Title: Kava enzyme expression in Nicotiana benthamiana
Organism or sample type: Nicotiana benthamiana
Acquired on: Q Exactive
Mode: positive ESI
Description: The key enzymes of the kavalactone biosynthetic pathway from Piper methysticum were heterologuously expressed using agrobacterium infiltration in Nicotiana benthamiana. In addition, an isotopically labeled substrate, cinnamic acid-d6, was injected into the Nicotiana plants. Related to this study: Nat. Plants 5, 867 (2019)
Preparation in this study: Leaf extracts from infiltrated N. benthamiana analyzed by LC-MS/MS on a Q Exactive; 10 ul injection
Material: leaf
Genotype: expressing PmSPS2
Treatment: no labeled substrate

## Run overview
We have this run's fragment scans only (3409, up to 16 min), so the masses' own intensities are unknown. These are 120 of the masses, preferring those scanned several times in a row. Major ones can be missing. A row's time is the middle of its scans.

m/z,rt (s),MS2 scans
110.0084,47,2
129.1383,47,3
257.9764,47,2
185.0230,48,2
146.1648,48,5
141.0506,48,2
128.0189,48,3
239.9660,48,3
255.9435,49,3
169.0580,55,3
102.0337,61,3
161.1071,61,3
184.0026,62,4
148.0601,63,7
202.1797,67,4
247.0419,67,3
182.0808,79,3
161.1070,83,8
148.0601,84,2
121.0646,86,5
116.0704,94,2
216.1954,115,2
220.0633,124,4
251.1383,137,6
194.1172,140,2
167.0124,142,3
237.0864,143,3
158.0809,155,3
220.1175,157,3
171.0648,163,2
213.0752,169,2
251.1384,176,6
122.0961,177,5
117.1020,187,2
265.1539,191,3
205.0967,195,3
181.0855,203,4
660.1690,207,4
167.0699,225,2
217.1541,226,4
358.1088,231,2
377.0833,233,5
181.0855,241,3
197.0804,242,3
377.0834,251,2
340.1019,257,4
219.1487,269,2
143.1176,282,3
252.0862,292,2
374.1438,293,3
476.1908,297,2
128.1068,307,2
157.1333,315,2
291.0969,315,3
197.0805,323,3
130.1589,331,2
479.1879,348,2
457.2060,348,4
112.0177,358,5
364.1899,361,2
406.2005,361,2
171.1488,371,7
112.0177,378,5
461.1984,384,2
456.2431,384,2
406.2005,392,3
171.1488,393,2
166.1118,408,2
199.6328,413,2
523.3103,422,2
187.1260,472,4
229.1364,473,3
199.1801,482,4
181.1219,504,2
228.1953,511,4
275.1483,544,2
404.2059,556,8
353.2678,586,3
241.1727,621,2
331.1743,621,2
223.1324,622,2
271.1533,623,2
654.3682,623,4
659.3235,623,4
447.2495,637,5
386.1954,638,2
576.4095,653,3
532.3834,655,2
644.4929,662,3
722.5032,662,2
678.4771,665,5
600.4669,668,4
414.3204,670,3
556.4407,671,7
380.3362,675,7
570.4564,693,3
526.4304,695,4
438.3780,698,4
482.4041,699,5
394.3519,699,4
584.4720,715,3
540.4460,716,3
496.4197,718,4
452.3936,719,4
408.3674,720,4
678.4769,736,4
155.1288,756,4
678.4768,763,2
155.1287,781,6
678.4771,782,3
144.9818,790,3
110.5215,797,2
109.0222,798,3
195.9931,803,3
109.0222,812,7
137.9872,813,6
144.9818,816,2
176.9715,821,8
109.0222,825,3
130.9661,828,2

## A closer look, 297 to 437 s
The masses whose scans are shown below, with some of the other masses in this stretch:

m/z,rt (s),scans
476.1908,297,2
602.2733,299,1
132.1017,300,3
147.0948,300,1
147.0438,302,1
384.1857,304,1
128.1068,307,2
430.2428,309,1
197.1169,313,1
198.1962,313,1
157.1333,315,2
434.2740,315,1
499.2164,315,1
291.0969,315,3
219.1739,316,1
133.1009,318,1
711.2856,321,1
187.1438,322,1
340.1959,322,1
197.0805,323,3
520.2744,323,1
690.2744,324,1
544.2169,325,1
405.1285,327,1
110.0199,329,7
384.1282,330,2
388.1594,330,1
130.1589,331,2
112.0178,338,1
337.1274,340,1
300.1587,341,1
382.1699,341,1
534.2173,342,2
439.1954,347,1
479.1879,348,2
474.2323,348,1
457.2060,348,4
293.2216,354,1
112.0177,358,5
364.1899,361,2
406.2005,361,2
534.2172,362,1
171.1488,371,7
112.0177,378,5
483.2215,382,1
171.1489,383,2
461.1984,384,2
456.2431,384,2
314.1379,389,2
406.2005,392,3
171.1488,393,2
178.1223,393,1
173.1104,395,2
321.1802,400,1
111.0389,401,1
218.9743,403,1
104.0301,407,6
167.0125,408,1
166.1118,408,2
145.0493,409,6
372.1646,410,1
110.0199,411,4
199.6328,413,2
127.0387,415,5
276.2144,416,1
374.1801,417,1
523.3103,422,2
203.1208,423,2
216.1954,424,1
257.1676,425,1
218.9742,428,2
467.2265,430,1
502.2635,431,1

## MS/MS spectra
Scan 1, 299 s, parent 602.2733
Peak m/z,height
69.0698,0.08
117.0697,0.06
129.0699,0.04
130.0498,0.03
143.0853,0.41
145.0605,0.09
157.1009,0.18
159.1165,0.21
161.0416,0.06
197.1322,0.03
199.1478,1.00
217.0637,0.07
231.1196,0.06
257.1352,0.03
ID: By mass alone: 159.1165 C12H15+, 157.1009 C12H13+, 145.0605 C5H9N2O3+, 143.0853 C11H11+, 117.0697 C9H9+, 69.0698 C5H9+. Formula: undetermined. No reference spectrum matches.

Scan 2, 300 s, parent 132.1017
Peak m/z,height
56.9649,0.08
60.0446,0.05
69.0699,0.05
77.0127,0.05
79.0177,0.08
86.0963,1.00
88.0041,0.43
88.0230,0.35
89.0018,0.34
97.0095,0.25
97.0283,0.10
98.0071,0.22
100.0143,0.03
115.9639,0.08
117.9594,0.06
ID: C6H14NO2+; most likely C6H13NO2 as [M+H]+. No structure assigned. Much of the strong signal is not assigned to this ion.

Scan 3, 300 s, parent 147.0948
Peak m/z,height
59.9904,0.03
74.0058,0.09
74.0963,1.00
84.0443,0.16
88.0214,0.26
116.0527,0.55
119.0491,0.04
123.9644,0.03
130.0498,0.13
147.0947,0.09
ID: [M+H]+ of C6H14N2S, probably 1,1-diethyl-3-methylthiourea, CCN(CC)C(=S)NC. Confidence 0.73. Class: Thioureas.
Fragment ions:
  147.0947: precursor
  116.0527: C5H10NS+
  88.0214: C3H6NS+
  74.0963: C4H12N+
  74.0058: C2H4NS+
Possible structures for C6H14N2S [M+H]+ (probability):
  0.73 1,1-diethyl-3-methylthiourea, CCN(CC)C(=S)NC
  0.27 something else

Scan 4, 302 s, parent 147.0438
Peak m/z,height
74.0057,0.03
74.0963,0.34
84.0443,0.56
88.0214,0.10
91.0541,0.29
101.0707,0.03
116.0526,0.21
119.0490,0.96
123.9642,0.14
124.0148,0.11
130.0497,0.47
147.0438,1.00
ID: Composition C9H7O2+; not identified further. May be an in-source fragment.

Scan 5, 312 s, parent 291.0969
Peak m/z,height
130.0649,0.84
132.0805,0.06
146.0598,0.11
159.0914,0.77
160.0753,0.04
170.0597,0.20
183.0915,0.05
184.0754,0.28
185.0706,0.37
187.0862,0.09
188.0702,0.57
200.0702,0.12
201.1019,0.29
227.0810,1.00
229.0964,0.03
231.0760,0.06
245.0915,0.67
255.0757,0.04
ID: [M+H]+ of C14H14N2O5; best candidate, uncertain: Malonyltryptophan, O=C(O)CC(=O)NC(Cc1c[nH]c2ccccc12)C(=O)O. Confidence 0.68. Class: Carboxylic acids and derivatives.
Fragment ions:
  245.0915: C13H13N2O3+
  231.0760: C12H11N2O3+
  227.0810: C13H11N2O2+
  201.1019: C12H13N2O+
  200.0702: C12H10NO2+
  188.0702: C11H10NO2+
  187.0862: C11H11N2O+
  185.0706: C11H9N2O+
  184.0754: C12H10NO+
  183.0915: C12H11N2+
  170.0597: C11H8NO+
  160.0753: C10H10NO+
  159.0914: C10H11N2+
  146.0598: C9H8NO+
  132.0805: C9H10N+
  130.0649: C9H8N+
Possible structures for C14H14N2O5 [M+H]+ (probability):
  0.68 Malonyltryptophan, O=C(O)CC(=O)NC(Cc1c[nH]c2ccccc12)C(=O)O
  0.32 something else

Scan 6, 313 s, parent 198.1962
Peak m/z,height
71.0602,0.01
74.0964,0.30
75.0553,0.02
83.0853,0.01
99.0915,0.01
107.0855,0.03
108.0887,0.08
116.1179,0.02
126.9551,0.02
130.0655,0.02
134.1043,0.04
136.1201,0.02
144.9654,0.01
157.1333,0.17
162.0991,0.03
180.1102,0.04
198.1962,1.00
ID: By mass alone: 116.1179 C5H14N3+, 74.0964 C4H12N+. Formula: undetermined. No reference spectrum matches.

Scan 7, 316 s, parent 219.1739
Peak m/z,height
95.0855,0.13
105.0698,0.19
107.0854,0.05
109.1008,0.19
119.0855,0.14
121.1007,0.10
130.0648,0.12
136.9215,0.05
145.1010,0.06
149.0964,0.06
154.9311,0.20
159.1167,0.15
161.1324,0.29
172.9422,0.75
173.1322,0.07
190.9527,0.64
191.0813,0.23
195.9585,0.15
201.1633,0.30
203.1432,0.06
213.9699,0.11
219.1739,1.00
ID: Composition C15H23O+; not identified further.

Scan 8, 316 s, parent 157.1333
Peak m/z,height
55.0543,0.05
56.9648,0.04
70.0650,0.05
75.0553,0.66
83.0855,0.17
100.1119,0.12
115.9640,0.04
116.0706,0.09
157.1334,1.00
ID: [M+H]+ of C8H16N2O; best candidate, uncertain: 1-cyclohexyl-3-methylurea, CNC(=O)NC1CCCCC1. Confidence 0.59.
Fragment ions:
  157.1334: precursor
  100.1119: C6H14N+
  83.0855: C6H11+
  75.0553: C2H7N2O+
  70.0650: C4H8N+
  55.0543: C4H7+
Possible structures for C8H16N2O [M+H]+ (probability):
  0.59 1-cyclohexyl-3-methylurea, CNC(=O)NC1CCCCC1
  0.41 something else

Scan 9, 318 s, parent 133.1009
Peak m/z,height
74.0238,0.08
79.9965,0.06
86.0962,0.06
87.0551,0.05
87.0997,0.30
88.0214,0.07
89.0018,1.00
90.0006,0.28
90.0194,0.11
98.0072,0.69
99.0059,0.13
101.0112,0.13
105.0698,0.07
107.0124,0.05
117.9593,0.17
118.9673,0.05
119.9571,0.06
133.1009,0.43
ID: Composition C10H13+; not identified further. May be an in-source fragment. Much of the strong signal is not assigned to this ion.

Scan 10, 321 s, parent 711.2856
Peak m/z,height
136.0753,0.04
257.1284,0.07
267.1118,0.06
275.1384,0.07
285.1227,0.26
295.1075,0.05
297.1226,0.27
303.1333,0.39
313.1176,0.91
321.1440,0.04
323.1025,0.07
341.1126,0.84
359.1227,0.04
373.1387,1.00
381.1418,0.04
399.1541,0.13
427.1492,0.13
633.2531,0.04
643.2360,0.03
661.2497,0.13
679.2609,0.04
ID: Ion formula probably C35H43N4O12+. Confidence 0.52.
Fragment ions:
  679.2609: C34H39N4O11+
  661.2497: C34H37N4O10+
  633.2531: C33H37N4O9+
  427.1492: C22H23N2O7+
  399.1541: C21H23N2O6+
  373.1387: C19H21N2O6+
  359.1227: C18H19N2O6+
  341.1126: C18H17N2O5+
  323.1025: C18H15N2O4+
  313.1176: C17H17N2O4+
  303.1333: C16H19N2O4+
  297.1226: C17H17N2O3+
  295.1075: C17H15N2O3+
  285.1227: C16H17N2O3+
  275.1384: C15H19N2O3+
  267.1118: C16H15N2O2+
  257.1284: C15H17N2O2+

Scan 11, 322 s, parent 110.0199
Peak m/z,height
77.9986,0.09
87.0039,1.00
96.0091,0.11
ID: Reads as inorganic or metal-containing ion. This scan alone may not settle the call. Confidence 0.90.

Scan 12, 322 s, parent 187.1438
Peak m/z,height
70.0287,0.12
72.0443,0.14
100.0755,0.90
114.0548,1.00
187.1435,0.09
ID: [M+H]+ of C9H18N2O2, probably N,N-diethylmorpholine-4-carboxamide, CCN(CC)C(=O)N1CCOCC1. Confidence 0.77. Class: Oxazinanes.
Fragment ions:
  187.1435: precursor
  114.0548: C5H8NO2+
  100.0755: C5H10NO+ methylene-morpholinium
  72.0443: C3H6NO+
  70.0287: C3H4NO+
Possible structures for C9H18N2O2 [M+H]+ (probability):
  0.77 N,N-diethylmorpholine-4-carboxamide, CCN(CC)C(=O)N1CCOCC1
  0.23 something else

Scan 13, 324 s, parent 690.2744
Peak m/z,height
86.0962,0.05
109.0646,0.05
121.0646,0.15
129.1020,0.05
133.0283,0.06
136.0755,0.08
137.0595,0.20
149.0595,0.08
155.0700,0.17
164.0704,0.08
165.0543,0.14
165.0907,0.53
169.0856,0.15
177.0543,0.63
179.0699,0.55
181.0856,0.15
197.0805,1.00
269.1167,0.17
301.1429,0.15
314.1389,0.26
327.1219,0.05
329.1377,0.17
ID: Ion formula probably C34H44NO14+. Confidence 0.59.
Fragment ions:
  329.1377: C19H21O5+
  327.1219: C19H19O5+
  314.1389: C18H20NO4+
  301.1429: C18H21O4+
  269.1167: C17H17O3+
  197.0805: C10H13O4+
  181.0856: C10H13O3+
  179.0699: C10H11O3+
  177.0543: C10H9O3+
  169.0856: C9H13O3+
  165.0907: C10H13O2+
  165.0543: C9H9O3+
  164.0704: C9H10NO2+
  155.0700: C8H11O3+
  149.0595: C9H9O2+
  137.0595: C8H9O2+
  136.0755: C8H10NO+
  133.0283: C8H5O2+
  121.0646: C8H9O+
  109.0646: C7H9O+
  86.0962: C5H12N+

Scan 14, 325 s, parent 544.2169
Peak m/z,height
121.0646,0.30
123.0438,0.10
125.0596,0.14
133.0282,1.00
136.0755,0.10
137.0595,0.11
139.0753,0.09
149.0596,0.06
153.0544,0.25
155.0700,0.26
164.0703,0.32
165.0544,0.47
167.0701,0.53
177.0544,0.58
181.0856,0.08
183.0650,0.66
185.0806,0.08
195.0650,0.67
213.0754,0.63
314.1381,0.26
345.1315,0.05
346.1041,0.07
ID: Ion formula probably C28H34NO10+. Confidence 0.74.
Fragment ions:
  314.1381: C18H20NO4+
  213.0754: C10H13O5+
  195.0650: C10H11O4+
  185.0806: C9H13O4+
  183.0650: C9H11O4+
  181.0856: C10H13O3+
  177.0544: C10H9O3+
  167.0701: C9H11O3+
  165.0544: C9H9O3+
  164.0703: C9H10NO2+
  155.0700: C8H11O3+
  153.0544: C8H9O3+
  149.0596: C9H9O2+
  139.0753: C8H11O2+
  137.0595: C8H9O2+
  136.0755: C8H10NO+
  133.0282: C8H5O2+
  125.0596: C7H9O2+
  123.0438: C7H7O2+
  121.0646: C8H9O+

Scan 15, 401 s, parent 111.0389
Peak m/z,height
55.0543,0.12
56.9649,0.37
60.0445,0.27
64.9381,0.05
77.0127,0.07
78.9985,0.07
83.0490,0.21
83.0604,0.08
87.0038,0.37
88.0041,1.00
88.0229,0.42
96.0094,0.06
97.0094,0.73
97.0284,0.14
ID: By mass alone: 60.0445 C2H6NO+. Formula: undetermined. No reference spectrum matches.

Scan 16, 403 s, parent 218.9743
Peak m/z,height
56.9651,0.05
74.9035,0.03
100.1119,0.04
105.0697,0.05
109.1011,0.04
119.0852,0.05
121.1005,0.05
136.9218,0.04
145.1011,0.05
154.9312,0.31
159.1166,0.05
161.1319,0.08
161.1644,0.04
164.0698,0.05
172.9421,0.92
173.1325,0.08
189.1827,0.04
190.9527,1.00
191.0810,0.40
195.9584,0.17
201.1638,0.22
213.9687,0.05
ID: Reads as inorganic or metal-containing ion. Confidence 0.80.

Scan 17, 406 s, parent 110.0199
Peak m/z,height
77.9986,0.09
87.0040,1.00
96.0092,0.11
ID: Reads as inorganic or metal-containing ion. This scan alone may not settle the call. Confidence 0.90.

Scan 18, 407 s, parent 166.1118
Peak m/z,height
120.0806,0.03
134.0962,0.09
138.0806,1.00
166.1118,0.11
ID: Losses from the precursor: C2H4 to 138.0806. By mass alone: 134.0962 C9H12N+. Formula: undetermined. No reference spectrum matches.

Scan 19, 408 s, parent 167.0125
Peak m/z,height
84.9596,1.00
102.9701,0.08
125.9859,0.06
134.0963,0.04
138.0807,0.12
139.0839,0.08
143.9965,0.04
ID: Reads as inorganic or metal-containing ion. Confidence 0.80.

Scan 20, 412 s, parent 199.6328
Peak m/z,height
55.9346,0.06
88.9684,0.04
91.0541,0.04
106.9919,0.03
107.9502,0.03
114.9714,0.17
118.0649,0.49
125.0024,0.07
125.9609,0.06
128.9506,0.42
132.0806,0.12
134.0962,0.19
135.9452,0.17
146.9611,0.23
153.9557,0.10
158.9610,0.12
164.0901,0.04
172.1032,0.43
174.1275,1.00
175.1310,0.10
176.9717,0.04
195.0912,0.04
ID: Formula: undetermined. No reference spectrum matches.

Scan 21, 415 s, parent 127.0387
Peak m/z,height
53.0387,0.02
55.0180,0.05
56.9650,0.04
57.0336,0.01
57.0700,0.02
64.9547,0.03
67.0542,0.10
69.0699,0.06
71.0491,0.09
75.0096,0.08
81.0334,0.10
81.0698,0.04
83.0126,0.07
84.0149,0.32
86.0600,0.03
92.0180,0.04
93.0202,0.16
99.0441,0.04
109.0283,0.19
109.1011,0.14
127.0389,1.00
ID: Ion formula probably C6H7O3+.

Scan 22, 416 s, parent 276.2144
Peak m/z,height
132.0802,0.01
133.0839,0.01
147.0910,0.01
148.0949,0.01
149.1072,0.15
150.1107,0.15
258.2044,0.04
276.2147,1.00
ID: Losses from the precursor: H2O to 258.2044. Formula: undetermined. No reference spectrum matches.

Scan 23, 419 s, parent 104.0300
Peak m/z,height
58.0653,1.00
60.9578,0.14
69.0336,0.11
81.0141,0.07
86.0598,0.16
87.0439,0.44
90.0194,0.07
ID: Formula: undetermined. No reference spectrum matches.

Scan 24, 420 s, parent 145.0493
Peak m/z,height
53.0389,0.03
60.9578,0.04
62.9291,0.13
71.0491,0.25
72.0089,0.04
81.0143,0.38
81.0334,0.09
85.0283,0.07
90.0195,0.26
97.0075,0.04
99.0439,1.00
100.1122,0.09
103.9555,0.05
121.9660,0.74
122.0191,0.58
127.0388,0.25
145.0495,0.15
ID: Composition C6H9O4+; not identified further. Much of the strong signal is not assigned to this ion.

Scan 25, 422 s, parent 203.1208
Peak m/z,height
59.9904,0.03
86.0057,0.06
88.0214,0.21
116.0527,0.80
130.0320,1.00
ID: [M+H]+ of C9H18N2OS, probably N,N-diethylmorpholine-4-carbothioamide, CCN(CC)C(=S)N1CCOCC1. Confidence 0.72. Class: Oxazinanes.
Fragment ions:
  130.0320: C5H8NOS+
  116.0527: C5H10NS+
  88.0214: C3H6NS+
  86.0057: C3H4NS+
Possible structures for C9H18N2OS [M+H]+ (probability):
  0.72 N,N-diethylmorpholine-4-carbothioamide, CCN(CC)C(=S)N1CCOCC1
  0.28 something else

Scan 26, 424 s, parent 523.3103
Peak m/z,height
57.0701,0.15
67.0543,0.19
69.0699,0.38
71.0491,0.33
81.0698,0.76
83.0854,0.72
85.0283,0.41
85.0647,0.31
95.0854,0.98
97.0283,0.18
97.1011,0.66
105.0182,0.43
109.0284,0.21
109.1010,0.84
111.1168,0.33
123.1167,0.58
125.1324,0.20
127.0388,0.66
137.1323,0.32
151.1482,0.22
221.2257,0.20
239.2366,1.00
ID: Ion formula probably C25H47O11+. Confidence 0.74.
Fragment ions:
  239.2366: C16H31O+
  221.2257: C16H29+
  151.1482: C11H19+
  137.1323: C10H17+
  127.0388: C6H7O3+
  125.1324: C9H17+
  123.1167: C9H15+
  111.1168: C8H15+
  109.1010: C8H13+
  109.0284: C6H5O2+
  105.0182: C3H5O4+
  97.1011: C7H13+
  97.0283: C5H5O2+
  95.0854: C7H11+
  85.0647: C5H9O+
  85.0283: C4H5O2+
  83.0854: C6H11+
  81.0698: C6H9+
  71.0491: C4H7O+
  69.0699: C5H9+
  67.0543: C5H7+
  57.0701: C4H9+

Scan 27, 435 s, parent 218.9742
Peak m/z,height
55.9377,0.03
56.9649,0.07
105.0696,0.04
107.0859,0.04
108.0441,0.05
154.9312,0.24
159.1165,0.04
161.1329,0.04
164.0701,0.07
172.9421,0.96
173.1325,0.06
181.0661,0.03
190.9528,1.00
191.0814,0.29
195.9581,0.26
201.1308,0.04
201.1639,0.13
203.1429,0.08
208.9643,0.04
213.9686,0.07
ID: Reads as inorganic or metal-containing ion. Confidence 0.80.

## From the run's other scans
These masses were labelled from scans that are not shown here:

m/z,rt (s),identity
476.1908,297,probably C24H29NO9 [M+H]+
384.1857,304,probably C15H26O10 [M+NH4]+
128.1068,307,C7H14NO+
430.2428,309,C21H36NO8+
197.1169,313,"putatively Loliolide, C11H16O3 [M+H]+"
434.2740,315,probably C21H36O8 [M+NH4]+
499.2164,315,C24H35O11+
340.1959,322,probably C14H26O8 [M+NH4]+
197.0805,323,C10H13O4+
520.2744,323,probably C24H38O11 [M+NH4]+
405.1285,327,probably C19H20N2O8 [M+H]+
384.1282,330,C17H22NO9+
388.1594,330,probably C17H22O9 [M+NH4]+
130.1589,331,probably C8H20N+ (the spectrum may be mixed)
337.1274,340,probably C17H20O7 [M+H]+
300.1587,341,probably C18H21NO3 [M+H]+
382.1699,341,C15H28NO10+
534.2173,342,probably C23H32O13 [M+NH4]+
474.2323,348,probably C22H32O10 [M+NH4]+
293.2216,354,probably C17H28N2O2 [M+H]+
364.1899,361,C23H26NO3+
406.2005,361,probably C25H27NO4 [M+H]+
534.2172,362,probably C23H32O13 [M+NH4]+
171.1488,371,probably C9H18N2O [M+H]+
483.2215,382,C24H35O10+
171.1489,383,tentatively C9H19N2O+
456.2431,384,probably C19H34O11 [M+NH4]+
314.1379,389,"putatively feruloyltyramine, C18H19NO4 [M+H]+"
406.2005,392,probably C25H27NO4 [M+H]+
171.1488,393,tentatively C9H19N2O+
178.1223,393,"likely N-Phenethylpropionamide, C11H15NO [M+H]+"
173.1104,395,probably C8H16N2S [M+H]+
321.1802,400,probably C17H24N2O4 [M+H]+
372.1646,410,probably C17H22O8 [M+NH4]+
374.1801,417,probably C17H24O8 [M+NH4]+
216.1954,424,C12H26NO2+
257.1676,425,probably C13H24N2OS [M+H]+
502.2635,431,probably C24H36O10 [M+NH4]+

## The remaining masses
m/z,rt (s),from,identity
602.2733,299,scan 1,unknown
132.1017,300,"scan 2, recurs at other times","probably C6H13NO2 [M+H]+ (the spectrum may be mixed) (perhaps background, or a peak's tail)"
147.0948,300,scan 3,"likely 1,1-diethyl-3-methylthiourea, C6H14N2S [M+H]+"
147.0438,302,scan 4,probably C9H7O2+
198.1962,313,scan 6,unknown
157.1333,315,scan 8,"tentatively 1-cyclohexyl-3-methylurea, C8H16N2O [M+H]+, usually a lab contaminant"
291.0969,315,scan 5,"tentatively Malonyltryptophan, C14H14N2O5 [M+H]+"
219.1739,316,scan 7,probably C15H23O+
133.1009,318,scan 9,probably C10H13+ (the spectrum may be mixed)
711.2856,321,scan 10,tentatively C35H43N4O12+
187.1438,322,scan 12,"likely N,N-diethylmorpholine-4-carboxamide, C9H18N2O2 [M+H]+, usually a lab contaminant"
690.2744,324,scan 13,tentatively C34H44NO14+
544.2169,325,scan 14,tentatively C28H34NO10+
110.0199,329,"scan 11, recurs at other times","probably an inorganic or metal-containing ion (perhaps background, or a peak's tail)"
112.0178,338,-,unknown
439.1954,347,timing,probably [M+H-H2O]+ of the molecule that gives 474.2323 (C22H32O10)
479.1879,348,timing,probably [M+Na]+ of the molecule that gives 474.2323 (C22H32O10)
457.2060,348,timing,probably [M+H]+ of the molecule that gives 474.2323 (C22H32O10)
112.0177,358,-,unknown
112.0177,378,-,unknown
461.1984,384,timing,probably [M+Na]+ of the molecule that gives 456.2431 (C19H34O11)
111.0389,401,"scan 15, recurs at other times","unknown (perhaps background, or a peak's tail)"
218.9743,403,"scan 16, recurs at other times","probably an inorganic or metal-containing ion (perhaps background, or a peak's tail)"
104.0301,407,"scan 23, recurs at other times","unknown (perhaps background, or a peak's tail)"
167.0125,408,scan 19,probably an inorganic or metal-containing ion
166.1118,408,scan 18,unknown
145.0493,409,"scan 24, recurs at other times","probably C6H9O4+ (the spectrum may be mixed) (perhaps background, or a peak's tail)"
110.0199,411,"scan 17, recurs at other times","probably an inorganic or metal-containing ion (perhaps background, or a peak's tail)"
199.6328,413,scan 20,unknown
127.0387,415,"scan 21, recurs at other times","tentatively C6H7O3+ (perhaps background, or a peak's tail)"
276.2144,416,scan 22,unknown
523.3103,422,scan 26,tentatively C25H47O11+
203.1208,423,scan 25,"likely N,N-diethylmorpholine-4-carbothioamide, C9H18N2OS [M+H]+, usually a lab contaminant"
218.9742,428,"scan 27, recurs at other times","probably an inorganic or metal-containing ion (perhaps background, or a peak's tail)"
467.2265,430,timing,probably [M+H-H2O]+ of the molecule that gives 502.2635 (C24H36O10)

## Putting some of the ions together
- At 348 s, 4 masses probably come from one molecule, C22H32O10: 474.2323 [M+NH4]+, 457.2060 [M+H]+, 479.1879 [M+Na]+ and 439.1954 [M+H-H2O]+.
- At 384 s, 2 masses probably come from one molecule, C19H34O11: 456.2431 [M+NH4]+ and 461.1984 [M+Na]+.
- At 431 s, 2 masses probably come from one molecule, C24H36O10: 502.2635 [M+NH4]+ and 467.2265 [M+H-H2O]+.